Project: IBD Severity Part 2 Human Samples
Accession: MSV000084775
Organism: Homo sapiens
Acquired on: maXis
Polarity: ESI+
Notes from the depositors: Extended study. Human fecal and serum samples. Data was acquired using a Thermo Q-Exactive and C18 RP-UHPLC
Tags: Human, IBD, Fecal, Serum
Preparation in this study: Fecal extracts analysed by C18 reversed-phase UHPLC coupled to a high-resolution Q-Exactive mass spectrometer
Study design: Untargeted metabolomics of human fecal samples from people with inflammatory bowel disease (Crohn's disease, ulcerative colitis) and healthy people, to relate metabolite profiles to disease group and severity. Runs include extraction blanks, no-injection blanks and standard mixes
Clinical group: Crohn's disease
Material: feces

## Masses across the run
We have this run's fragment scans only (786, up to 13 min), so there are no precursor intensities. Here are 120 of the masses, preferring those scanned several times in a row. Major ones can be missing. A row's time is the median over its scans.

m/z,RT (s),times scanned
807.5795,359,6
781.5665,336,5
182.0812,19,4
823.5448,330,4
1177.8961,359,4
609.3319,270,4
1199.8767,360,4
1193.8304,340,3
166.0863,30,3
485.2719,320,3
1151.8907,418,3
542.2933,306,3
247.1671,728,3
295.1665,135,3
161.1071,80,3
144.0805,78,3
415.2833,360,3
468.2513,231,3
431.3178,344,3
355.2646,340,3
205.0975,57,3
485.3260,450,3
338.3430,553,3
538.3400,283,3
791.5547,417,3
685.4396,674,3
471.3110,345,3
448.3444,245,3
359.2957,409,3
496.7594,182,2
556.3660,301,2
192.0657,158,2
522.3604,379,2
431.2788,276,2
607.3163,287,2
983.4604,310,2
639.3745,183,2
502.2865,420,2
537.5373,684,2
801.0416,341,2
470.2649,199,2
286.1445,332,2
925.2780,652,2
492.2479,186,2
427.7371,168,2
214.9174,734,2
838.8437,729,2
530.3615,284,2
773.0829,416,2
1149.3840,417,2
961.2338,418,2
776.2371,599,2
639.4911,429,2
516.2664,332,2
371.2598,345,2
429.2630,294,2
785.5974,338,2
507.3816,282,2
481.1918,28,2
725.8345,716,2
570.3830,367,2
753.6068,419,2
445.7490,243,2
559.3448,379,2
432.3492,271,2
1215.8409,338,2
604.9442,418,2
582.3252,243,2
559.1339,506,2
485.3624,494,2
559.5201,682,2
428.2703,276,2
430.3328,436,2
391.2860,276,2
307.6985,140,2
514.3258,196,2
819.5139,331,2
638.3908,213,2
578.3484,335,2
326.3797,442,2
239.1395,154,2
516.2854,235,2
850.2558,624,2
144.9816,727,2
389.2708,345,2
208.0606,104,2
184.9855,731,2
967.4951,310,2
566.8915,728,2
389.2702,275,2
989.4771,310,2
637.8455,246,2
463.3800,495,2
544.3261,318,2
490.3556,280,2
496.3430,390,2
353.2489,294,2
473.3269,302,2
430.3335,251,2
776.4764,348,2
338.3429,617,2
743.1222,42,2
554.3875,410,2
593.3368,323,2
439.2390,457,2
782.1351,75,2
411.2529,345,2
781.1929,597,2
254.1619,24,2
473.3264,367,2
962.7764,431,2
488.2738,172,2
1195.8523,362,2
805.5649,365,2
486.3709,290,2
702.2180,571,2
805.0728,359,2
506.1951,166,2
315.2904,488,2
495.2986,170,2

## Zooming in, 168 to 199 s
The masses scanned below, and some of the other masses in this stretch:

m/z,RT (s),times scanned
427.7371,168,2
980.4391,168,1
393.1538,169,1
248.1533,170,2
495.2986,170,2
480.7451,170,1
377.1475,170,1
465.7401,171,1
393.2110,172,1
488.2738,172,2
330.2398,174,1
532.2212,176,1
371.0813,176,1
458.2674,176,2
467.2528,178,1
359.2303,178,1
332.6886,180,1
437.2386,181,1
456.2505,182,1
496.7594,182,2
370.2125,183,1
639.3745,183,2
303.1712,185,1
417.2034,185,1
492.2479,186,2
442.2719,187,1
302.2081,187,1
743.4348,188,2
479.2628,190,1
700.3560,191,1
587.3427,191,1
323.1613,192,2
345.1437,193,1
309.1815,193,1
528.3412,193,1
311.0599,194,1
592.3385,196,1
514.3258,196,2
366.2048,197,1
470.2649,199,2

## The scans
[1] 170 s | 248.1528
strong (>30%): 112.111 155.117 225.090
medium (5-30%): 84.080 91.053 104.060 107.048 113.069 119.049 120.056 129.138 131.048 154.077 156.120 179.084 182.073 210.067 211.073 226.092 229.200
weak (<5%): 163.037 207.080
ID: By mass alone: 129.138 C7H17N2+, 112.111 C7H14N+, 84.080 C5H10N+. Often a marker: 84.080 (lysine or pipecolate immonium); isomers are possible. No confident formula. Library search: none.

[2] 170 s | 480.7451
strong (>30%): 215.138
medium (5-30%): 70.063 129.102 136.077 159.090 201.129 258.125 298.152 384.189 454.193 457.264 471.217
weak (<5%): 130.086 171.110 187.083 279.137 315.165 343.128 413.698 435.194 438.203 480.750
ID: By mass alone: 159.090 C10H11N2+, 129.102 C6H13N2O+, 70.063 C4H8N+. Often a marker: 70.063 (proline immonium); isomers are possible. No confident formula. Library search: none.

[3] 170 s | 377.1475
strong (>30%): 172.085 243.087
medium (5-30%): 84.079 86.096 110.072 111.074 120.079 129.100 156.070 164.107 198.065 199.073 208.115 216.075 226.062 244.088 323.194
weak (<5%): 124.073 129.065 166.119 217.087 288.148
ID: Tentatively Riboflavin, Cc1cc2nc3c(=O)[nH]c(=O)nc-3n(CC(O)C(O)C(O)CO)c2cc1C (C17H20N4O6, [M+H]+). A better scan would help confirm this. Confidence 0.70.
Fragment ions: 84.079 C5H10N+; 86.096 C5H12N+; 120.079 C8H10N+; 129.065 C5H9N2O2+; 172.085 C10H10N3+; 198.065 C11H8N3O+; 199.073 C13H11O2+; 216.075 C11H10N3O2+; 243.087 C14H13NO3+•
Candidates for C17H20N4O6 [M+H]+, with the chance of each: Riboflavin, Cc1cc2nc3c(=O)[nH]c(=O)nc-3n(CC(O)C(O)C(O)CO)c2cc1C 0.70; Cc1cc2nc(-c3nnco3)c(=O)n(CC(O)C(O)C(O)CO)c2cc1C 0.07; Cc1cc2nc3[nH]c(=O)n(CC(O)C(O)C(O)CO)c(=O)c3nc2cc1C 0.05; not listed 0.18

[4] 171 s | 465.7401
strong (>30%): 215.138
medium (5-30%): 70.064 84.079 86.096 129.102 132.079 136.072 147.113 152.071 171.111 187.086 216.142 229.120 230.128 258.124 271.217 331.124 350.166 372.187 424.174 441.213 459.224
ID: By mass alone: 132.079 C9H10N+, 129.102 C6H13N2O+, 86.096 C5H12N+, 84.079 C5H10N+, 70.064 C4H8N+. Often a marker: 86.096 (leucine or isoleucine immonium), 84.079 (lysine or pipecolate immonium), 70.064 (proline immonium); isomers are possible. No confident formula. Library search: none.

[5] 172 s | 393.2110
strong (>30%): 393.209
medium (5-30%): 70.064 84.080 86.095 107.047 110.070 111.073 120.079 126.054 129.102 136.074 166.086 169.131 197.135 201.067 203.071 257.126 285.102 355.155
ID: By mass alone: 126.054 C6H8NO2+, 120.079 C8H10N+, 86.095 C5H12N+, 84.080 C5H10N+, 70.064 C4H8N+. Often a marker: 120.079 (phenylalanine immonium), 86.095 (leucine or isoleucine immonium), 84.080 (lysine or pipecolate immonium); isomers are possible. No confident formula. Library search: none.

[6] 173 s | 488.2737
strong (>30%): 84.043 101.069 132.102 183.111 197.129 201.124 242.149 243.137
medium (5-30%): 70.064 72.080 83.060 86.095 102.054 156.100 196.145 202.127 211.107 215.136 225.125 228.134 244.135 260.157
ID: C21H38N5O8+; most likely C21H37N5O8 as [M+H]+. No structure assigned. Confidence 0.95.
Fragment ions: 70.064 C4H8N+; 72.080 C4H10N+; 83.060 C4H7N2+; 84.043 C4H6NO+; 86.095 C5H12N+; 101.069 C4H9N2O+; 102.054 C4H8NO2+; 132.102 C6H14NO2+; 156.100 C8H14NO2+; 183.111 C9H15N2O2+; 201.124 C12H15N3+•; 211.107 C10H15N2O3+; 215.136 C10H19N2O3+; 225.125 C16H17O+; 243.137 C16H19O2+; 260.157 C11H22N3O4+

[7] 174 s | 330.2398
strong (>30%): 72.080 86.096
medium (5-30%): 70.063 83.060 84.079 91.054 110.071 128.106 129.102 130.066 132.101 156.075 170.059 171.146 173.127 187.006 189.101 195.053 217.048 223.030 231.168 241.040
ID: C16H32N3O4+; most likely C16H31N3O4 as [M+H]+. No structure assigned. Confidence 0.99.
Fragment ions: 72.080 C4H10N+; 83.060 C4H7N2+; 84.079 C5H10N+; 86.096 C5H12N+; 91.054 C7H7+; 128.106 C7H14NO+; 129.102 C6H13N2O+; 132.101 C6H14NO2+; 156.075 C6H10N3O2+; 170.059 C11H8NO+; 173.127 C8H17N2O2+; 231.168 C11H23N2O3+ (C5H9NO lost)
Candidates for C16H31N3O4 [M+H]+, with the chance of each: Val-Val-Ile, CCC(C)C(NC(=O)C(NC(=O)C(N)C(C)C)C(C)C)C(=O)O 0.25; Val-Val-Leu, CC(C)CC(NC(=O)C(NC(=O)C(N)C(C)C)C(C)C)C(=O)O 0.07; not listed 0.68

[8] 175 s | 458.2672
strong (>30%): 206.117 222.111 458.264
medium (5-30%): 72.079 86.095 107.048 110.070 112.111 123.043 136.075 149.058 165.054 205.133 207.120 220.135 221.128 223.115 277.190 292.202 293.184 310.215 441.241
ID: C25H36N3O5+; most likely C25H35N3O5 as [M+H]+. No structure assigned. Confidence 0.96.
Fragment ions: 72.079 C4H10N+; 86.095 C5H12N+; 107.048 C7H7O+; 110.070 C5H8N3+; 112.111 C7H14N+; 123.043 C7H7O2+; 136.075 C8H10NO+; 149.058 C9H9O2+; 205.133 C12H17N2O+; 206.117 C12H16NO2+; 221.128 C12H17N2O2+; 222.111 C12H16NO3+; 277.190 C16H25N2O2+; 292.202 C21H26N+; 293.184 C16H25N2O3+; 310.215 C21H28NO+; 458.264 C25H36N3O5+ (precursor)
Candidates for C25H35N3O5 [M+H]+, with the chance of each: NCCCCN(CCCNC(=O)CCc1ccc(O)cc1)C(=O)CCc1ccc(O)c(O)c1 (in silico) 0.10; NCCCCN(CCCNC(=O)CCc1ccc(O)c(O)c1)C(=O)CCc1ccc(O)cc1 (in silico) 0.06; not listed 0.84

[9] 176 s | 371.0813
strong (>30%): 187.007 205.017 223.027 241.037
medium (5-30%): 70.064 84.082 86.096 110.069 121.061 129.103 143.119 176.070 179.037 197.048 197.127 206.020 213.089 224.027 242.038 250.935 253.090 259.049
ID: By mass alone: 86.096 C5H12N+, 70.064 C4H8N+. No confident formula. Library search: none.

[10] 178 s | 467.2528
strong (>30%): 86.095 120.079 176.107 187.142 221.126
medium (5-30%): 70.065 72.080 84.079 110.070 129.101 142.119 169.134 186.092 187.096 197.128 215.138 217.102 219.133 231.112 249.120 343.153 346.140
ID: C22H35N4O7+; most likely C22H34N4O7 as [M+H]+. No structure assigned. Confidence 0.95.
Fragment ions: 70.065 C4H8N+; 72.080 C4H10N+; 86.095 C5H12N+; 110.070 C5H8N3+; 120.079 C8H10N+; 129.101 C6H13N2O+; 187.096 C10H11N4+; 187.142 C9H19N2O2+; 215.138 C10H19N2O3+; 219.133 C9H19N2O4+; 221.126 C12H17N2O2+; 231.112 C13H15N2O2+; 249.120 C13H17N2O3+; 343.153 C20H23O5+
Candidates for C22H34N4O7 [M+H]+, with the chance of each: CC(C)CC(NC(=O)C(NC(=O)C(N)Cc1ccccc1)C(C)O)C(=O)NC(CO)C(=O)O (in silico) 0.16; CCC(C)C(NC(=O)C(NC(=O)C(N)Cc1ccccc1)C(C)O)C(=O)NC(CO)C(=O)O (in silico) 0.07; not listed 0.77

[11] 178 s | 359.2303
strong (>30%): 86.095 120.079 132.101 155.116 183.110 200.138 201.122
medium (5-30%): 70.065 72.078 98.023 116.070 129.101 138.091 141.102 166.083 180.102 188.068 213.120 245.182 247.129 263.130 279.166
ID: [M+H]+ of C16H30N4O5; a weak lead is Asn-Leu-Ile, CCC(C)C(NC(=O)C(CC(C)C)NC(=O)C(N)CC(N)=O)C(=O)O or something close to it. Confidence 0.52.
Fragment ions: 70.065 C4H8N+; 86.095 C5H12N+; 98.023 C4H4NO2+; 116.070 C5H10NO2+; 120.079 C8H10N+; 129.101 C6H13N2O+; 132.101 C6H14NO2+; 138.091 C8H12NO+; 141.102 C7H13N2O+; 155.116 C8H15N2O+; 183.110 C9H15N2O2+; 200.138 C9H18N3O2+; 201.122 C9H17N2O3+; 213.120 C10H17N2O3+; 245.182 C12H25N2O3+; 279.166 C15H23N2O3+

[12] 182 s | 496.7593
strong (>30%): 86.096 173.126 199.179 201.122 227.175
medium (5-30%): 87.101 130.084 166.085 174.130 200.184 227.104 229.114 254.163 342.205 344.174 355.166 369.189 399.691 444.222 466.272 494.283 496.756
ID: By mass alone: 86.096 C5H12N+. Often a marker: 86.096 (leucine or isoleucine immonium); isomers are possible. No confident formula. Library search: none.

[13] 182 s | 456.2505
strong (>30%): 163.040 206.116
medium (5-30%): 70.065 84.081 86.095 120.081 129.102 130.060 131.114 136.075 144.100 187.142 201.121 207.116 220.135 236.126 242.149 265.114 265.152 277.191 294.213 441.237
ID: C25H34N3O5+; most likely C25H33N3O5 as [M+H]+. No structure assigned. Confidence 0.84.
Fragment ions: 70.065 C4H8N+; 84.081 C5H10N+; 86.095 C5H12N+; 129.102 C6H13N2O+; 130.060 C4H8N3O2+; 136.075 C8H10NO+; 144.100 C7H14NO2+; 187.142 C9H19N2O2+; 201.121 C9H17N2O3+; 206.116 C12H16NO2+; 236.126 C13H18NO3+; 242.149 C11H20N3O3+; 265.152 C14H21N2O3+; 277.191 C21H25+
Candidates for C25H33N3O5 [M+H]+, with the chance of each: O=C(C=Cc1ccc(O)c(O)c1)NCCCNCCCCNC(=O)CCc1ccc(O)cc1 (in silico) 0.10; O=C(C=Cc1ccc(O)c(O)c1)NCCCCNCCCNC(=O)CCc1ccc(O)cc1 (in silico) 0.07; not listed 0.83

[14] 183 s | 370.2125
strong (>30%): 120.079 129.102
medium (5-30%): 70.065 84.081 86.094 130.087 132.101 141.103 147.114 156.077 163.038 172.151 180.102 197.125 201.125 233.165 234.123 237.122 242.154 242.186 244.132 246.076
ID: Ion formula probably C16H28N5O5+. This spectrum alone may not be enough to confirm it. Confidence 0.58.
Fragment ions: 70.065 C4H8N+; 120.079 C8H10N+; 129.102 C6H13N2O+; 132.101 C6H14NO2+; 163.038 C9H7O3+; 197.125 C8H15N5O+•; 237.122 C12H17N2O3+

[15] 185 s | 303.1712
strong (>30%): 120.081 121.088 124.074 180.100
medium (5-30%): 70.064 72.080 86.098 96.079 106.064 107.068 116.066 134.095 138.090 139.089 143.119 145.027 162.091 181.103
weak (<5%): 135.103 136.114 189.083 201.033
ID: The ion is C17H23N2O3+. Confidence 0.99.
Fragment ions: 70.064 C4H8N+; 72.080 C4H10N+; 96.079 C6H10N+; 106.064 C7H8N+; 120.081 C8H10N+; 121.088 C8H11N+•; 124.074 C7H10NO+; 134.095 C9H12N+; 138.090 C8H12NO+; 145.027 C9H5O2+; 162.091 C10H12NO+; 180.100 C10H14NO2+

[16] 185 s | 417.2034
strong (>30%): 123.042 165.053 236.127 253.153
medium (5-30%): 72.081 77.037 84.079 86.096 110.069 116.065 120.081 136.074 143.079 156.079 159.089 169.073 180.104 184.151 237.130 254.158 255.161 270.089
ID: C22H29N2O6+; most likely C22H28N2O6 as [M+H]+. No structure assigned. Confidence 0.94.
Fragment ions: 72.081 C4H10N+; 77.037 C6H5+; 84.079 C5H10N+; 86.096 C5H12N+; 123.042 C7H7O2+; 136.074 C8H10NO+; 143.079 C6H11N2O2+; 156.079 C11H10N+; 165.053 C9H9O3+; 236.127 C13H18NO3+; 253.153 C13H21N2O3+; 270.089 C19H12NO+
Candidates for C22H28N2O6 [M+H]+, with the chance of each: O=C(CCc1ccc(O)c(O)c1)NCCCCNC(=O)CCc1ccc(O)c(O)c1 (in silico) 0.20; O=C(CCc1ccc(O)cc1O)NCCCCNC(=O)CCc1ccc(O)cc1O 0.04; not listed 0.76

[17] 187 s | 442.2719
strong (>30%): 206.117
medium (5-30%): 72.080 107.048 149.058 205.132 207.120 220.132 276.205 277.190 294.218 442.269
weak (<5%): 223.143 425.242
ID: C25H36N3O4+; most likely C25H35N3O4 as [M+H]+. No structure assigned. Confidence 0.87. Likely class: Phenols.
Fragment ions: 72.080 C4H10N+; 107.048 C7H7O+; 149.058 C9H9O2+; 205.132 C12H17N2O+; 206.117 C12H16NO2+; 220.132 C13H18NO2+; 276.205 C16H26N3O+; 277.190 C16H25N2O2+; 294.218 C21H28N+; 425.242 C25H33N2O4+ (NH3 lost); 442.269 C25H36N3O4+ (precursor)
Candidates for C25H35N3O4 [M+H]+, with the chance of each: NCCCCN(CCCNC(=O)CCc1ccc(O)cc1)C(=O)CCc1ccc(O)cc1 (in silico) 0.11; O=C(CCc1ccc(O)cc1)NCCCCNCCCNC(=O)CCc1ccc(O)cc1 (in silico) 0.05; not listed 0.84

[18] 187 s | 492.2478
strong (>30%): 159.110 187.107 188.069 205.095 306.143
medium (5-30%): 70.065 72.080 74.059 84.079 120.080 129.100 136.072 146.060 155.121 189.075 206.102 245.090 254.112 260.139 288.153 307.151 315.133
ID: C23H34N5O7+; most likely C23H33N5O7 as [M+H]+. No structure assigned. Confidence 0.95.
Fragment ions: 70.065 C4H8N+; 72.080 C4H10N+; 74.059 C3H8NO+; 84.079 C5H10N+; 120.080 C8H10N+; 146.060 C9H8NO+; 187.107 C8H15N2O3+; 188.069 C11H10NO2+; 205.095 C11H13N2O2+; 245.090 C13H13N2O3+; 254.112 C11H16N3O4+; 260.139 C16H20O3+•; 288.153 C12H22N3O5+; 306.143 C15H20N3O4+; 307.151 C17H23O5+; 315.133 C17H19N2O4+
Candidates for C23H33N5O7 [M+H]+, with the chance of each: CC(C)C(NC(=O)C(N)CO)C(=O)NC(C(=O)NC(Cc1c[nH]c2ccccc12)C(=O)O)C(C)O (in silico) 0.21; not listed 0.79

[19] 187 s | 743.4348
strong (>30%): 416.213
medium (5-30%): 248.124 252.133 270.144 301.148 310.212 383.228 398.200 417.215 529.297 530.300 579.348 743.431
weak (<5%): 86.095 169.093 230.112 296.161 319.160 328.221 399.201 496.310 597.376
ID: C33H59N8O11+; most likely C33H58N8O11 as [M+H]+. No structure assigned. Confidence 0.84.
Fragment ions: 86.095 C5H12N+; 248.124 C10H14N7O+; 597.376 C25H53N6O10+; 743.431 C33H59N8O11+ (precursor)

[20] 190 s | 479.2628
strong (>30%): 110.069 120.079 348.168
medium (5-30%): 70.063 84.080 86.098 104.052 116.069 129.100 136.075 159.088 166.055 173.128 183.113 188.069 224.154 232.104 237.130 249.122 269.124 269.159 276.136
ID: By mass alone: 120.079 C8H10N+, 116.069 C5H10NO2+, 84.080 C5H10N+. Often a marker: 120.079 (phenylalanine immonium), 84.080 (lysine or pipecolate immonium); isomers are possible. No confident formula. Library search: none.

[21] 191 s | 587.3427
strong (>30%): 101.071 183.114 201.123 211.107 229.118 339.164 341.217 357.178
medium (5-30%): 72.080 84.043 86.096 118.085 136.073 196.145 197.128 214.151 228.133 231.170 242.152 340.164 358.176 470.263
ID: C26H47N6O9+; most likely C26H46N6O9 as [M+H]+. No structure assigned. Confidence 0.94.
Fragment ions: 72.080 C4H10N+; 84.043 C4H6NO+; 86.096 C5H12N+; 101.071 C4H9N2O+; 118.085 C5H12NO2+; 201.123 C9H17N2O3+; 211.107 C10H15N2O3+; 228.133 C10H18N3O3+; 231.170 C11H23N2O3+; 242.152 C16H20NO+; 357.178 C17H27NO7+•

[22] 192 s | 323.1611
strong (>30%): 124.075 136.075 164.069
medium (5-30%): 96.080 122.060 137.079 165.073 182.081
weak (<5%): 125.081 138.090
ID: The ion is C16H23N2O5+. Confidence 0.98.
Fragment ions: 96.080 C6H10N+; 124.075 C7H10NO+; 136.075 C8H10NO+; 164.069 C9H10NO2+

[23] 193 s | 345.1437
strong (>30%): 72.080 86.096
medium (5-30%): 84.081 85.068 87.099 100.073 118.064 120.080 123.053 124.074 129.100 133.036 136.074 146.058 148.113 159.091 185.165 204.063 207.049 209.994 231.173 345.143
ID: The ion is C16H22N2NaO5+. This ion alone may not settle the call. Confidence 0.96.
Fragment ions: 72.080 C4H10N+; 84.081 C5H10N+; 86.096 C5H12N+; 118.064 C8H8N+; 120.080 C8H10N+; 123.053 C6H7N2O+; 124.074 C7H10NO+; 129.100 C6H13N2O+; 133.036 C5H6N2NaO+; 136.074 C8H10NO+; 146.058 C9H8NO+; 159.091 C10H11N2+; 345.143 C16H22N2NaO5+ (precursor)

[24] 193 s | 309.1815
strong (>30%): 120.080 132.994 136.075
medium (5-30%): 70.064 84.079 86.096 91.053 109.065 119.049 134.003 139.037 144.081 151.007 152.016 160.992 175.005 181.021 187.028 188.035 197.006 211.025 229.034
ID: [M+H]+ of C16H24N2O4; a weak lead is Bestatin, CC(C)CC(NC(=O)C(O)C(N)Cc1ccccc1)C(=O)O or something close to it. Confidence 0.58.
Fragment ions: 70.064 C4H8N+; 86.096 C5H12N+; 91.053 C7H7+; 109.065 C7H9O+; 119.049 C8H7O+; 120.080 C8H10N+; 136.075 C8H10NO+; 139.037 C7H7O3+
Candidates for C16H24N2O4 [M+H]+, with the chance of each: Bestatin, CC(C)CC(NC(=O)C(O)C(N)Cc1ccccc1)C(=O)O 0.38; not listed 0.62

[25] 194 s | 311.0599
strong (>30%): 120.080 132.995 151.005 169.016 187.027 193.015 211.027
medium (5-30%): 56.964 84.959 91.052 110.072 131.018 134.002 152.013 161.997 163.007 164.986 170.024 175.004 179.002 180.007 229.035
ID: Probably not a sample metabolite as such: calcium adduct ion, CaC13H18NO3Cl+. Confidence 0.50.

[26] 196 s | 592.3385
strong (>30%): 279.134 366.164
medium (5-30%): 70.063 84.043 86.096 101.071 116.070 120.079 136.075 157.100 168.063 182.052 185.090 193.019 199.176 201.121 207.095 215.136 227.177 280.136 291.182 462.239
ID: C29H46N5O8+; most likely C29H45N5O8 as [M+H]+. No structure assigned. Confidence 0.93. Likely class: Polypeptides.
Fragment ions: 70.063 C4H8N+; 84.043 C4H6NO+; 86.096 C5H12N+; 116.070 C5H10NO2+; 120.079 C8H10N+; 136.075 C8H10NO+; 157.100 C12H13+; 168.063 C8H10NO3+; 185.090 C8H13N2O3+; 201.121 C9H17N2O3+; 207.095 C7H15N2O5+; 227.177 C17H23+; 291.182 C20H23N2+
Candidates for C29H45N5O8 [M+H]+, with the chance of each: CCC(C)C(N)C(=O)NC(C(=O)NC(CO)C(=O)N1CCCC1C(=O)NC(Cc1ccc(O)cc1)C(=O)O)C(C)CC (in silico) 0.05; CC(C)CC(N)C(=O)NC(CC(C)C)C(=O)NC(CO)C(=O)N1CCCC1C(=O)NC(Cc1ccc(O)cc1)C(=O)O (in silico) 0.04; CCC(C)C(NC(=O)C(N)CC(C)C)C(=O)NC(CO)C(=O)N1CCCC1C(=O)NC(Cc1ccc(O)cc1)C(=O)O (in silico) 0.03; not listed 0.88

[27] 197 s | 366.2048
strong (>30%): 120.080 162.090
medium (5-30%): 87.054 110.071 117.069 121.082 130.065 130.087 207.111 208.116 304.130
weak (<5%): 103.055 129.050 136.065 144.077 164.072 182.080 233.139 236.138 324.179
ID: C18H28N3O5+; most likely C18H27N3O5 as [M+H]+. No structure assigned. Confidence 0.96.
Fragment ions: 87.054 C3H7N2O+; 117.069 C9H9+; 120.080 C8H10N+; 162.090 C10H12NO+; 182.080 C9H12NO3+; 207.111 C11H15N2O2+; 236.138 C12H18N3O2+; 324.179 C17H26NO5+ (CH2N2 lost)
Candidates for C18H27N3O5 [M+H]+, with the chance of each: Ser-Phe-Leu, CC(C)CC(NC(=O)C(Cc1ccccc1)NC(=O)C(N)CO)C(=O)O 0.23; Ser-Phe-Ile, CCC(C)C(NC(=O)C(Cc1ccccc1)NC(=O)C(N)CO)C(=O)O 0.15; not listed 0.62

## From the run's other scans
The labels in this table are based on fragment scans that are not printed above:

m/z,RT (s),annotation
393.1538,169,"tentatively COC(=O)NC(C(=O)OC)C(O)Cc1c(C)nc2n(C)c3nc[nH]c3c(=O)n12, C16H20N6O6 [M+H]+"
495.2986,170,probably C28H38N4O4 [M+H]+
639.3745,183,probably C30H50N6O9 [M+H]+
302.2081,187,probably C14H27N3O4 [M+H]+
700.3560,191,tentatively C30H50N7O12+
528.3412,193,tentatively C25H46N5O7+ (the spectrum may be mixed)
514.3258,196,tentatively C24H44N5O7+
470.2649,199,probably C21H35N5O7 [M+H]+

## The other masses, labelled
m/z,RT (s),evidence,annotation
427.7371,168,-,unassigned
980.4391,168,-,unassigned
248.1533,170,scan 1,unassigned
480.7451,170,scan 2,unassigned
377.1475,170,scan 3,"tentatively Riboflavin, C17H20N4O6 [M+H]+"
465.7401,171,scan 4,unassigned
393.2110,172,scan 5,unassigned
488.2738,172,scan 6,probably C21H37N5O8 [M+H]+
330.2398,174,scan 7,probably C16H31N3O4 [M+H]+
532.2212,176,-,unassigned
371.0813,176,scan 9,unassigned
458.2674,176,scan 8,probably C25H35N3O5 [M+H]+
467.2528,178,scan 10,probably C22H34N4O7 [M+H]+
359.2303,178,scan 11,"tentatively Asn-Leu-Ile or an isomer, C16H30N4O5 [M+H]+"
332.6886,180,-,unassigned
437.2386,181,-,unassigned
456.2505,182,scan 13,probably C25H33N3O5 [M+H]+
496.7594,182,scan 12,unassigned
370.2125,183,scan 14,tentatively C16H28N5O5+
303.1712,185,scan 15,C17H23N2O3+
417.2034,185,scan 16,probably C22H28N2O6 [M+H]+
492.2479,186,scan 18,probably C23H33N5O7 [M+H]+
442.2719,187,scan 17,probably C25H35N3O4 [M+H]+
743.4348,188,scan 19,probably C33H58N8O11 [M+H]+
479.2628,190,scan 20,unassigned
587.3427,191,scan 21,probably C26H46N6O9 [M+H]+
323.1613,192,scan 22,C16H23N2O5+
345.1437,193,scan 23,probably C16H22N2NaO5+
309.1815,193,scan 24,"tentatively Bestatin or an isomer, C16H24N2O4 [M+H]+"
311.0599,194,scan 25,probably a calcium adduct ion
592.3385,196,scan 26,probably C29H45N5O8 [M+H]+
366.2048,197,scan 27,probably C18H27N3O5 [M+H]+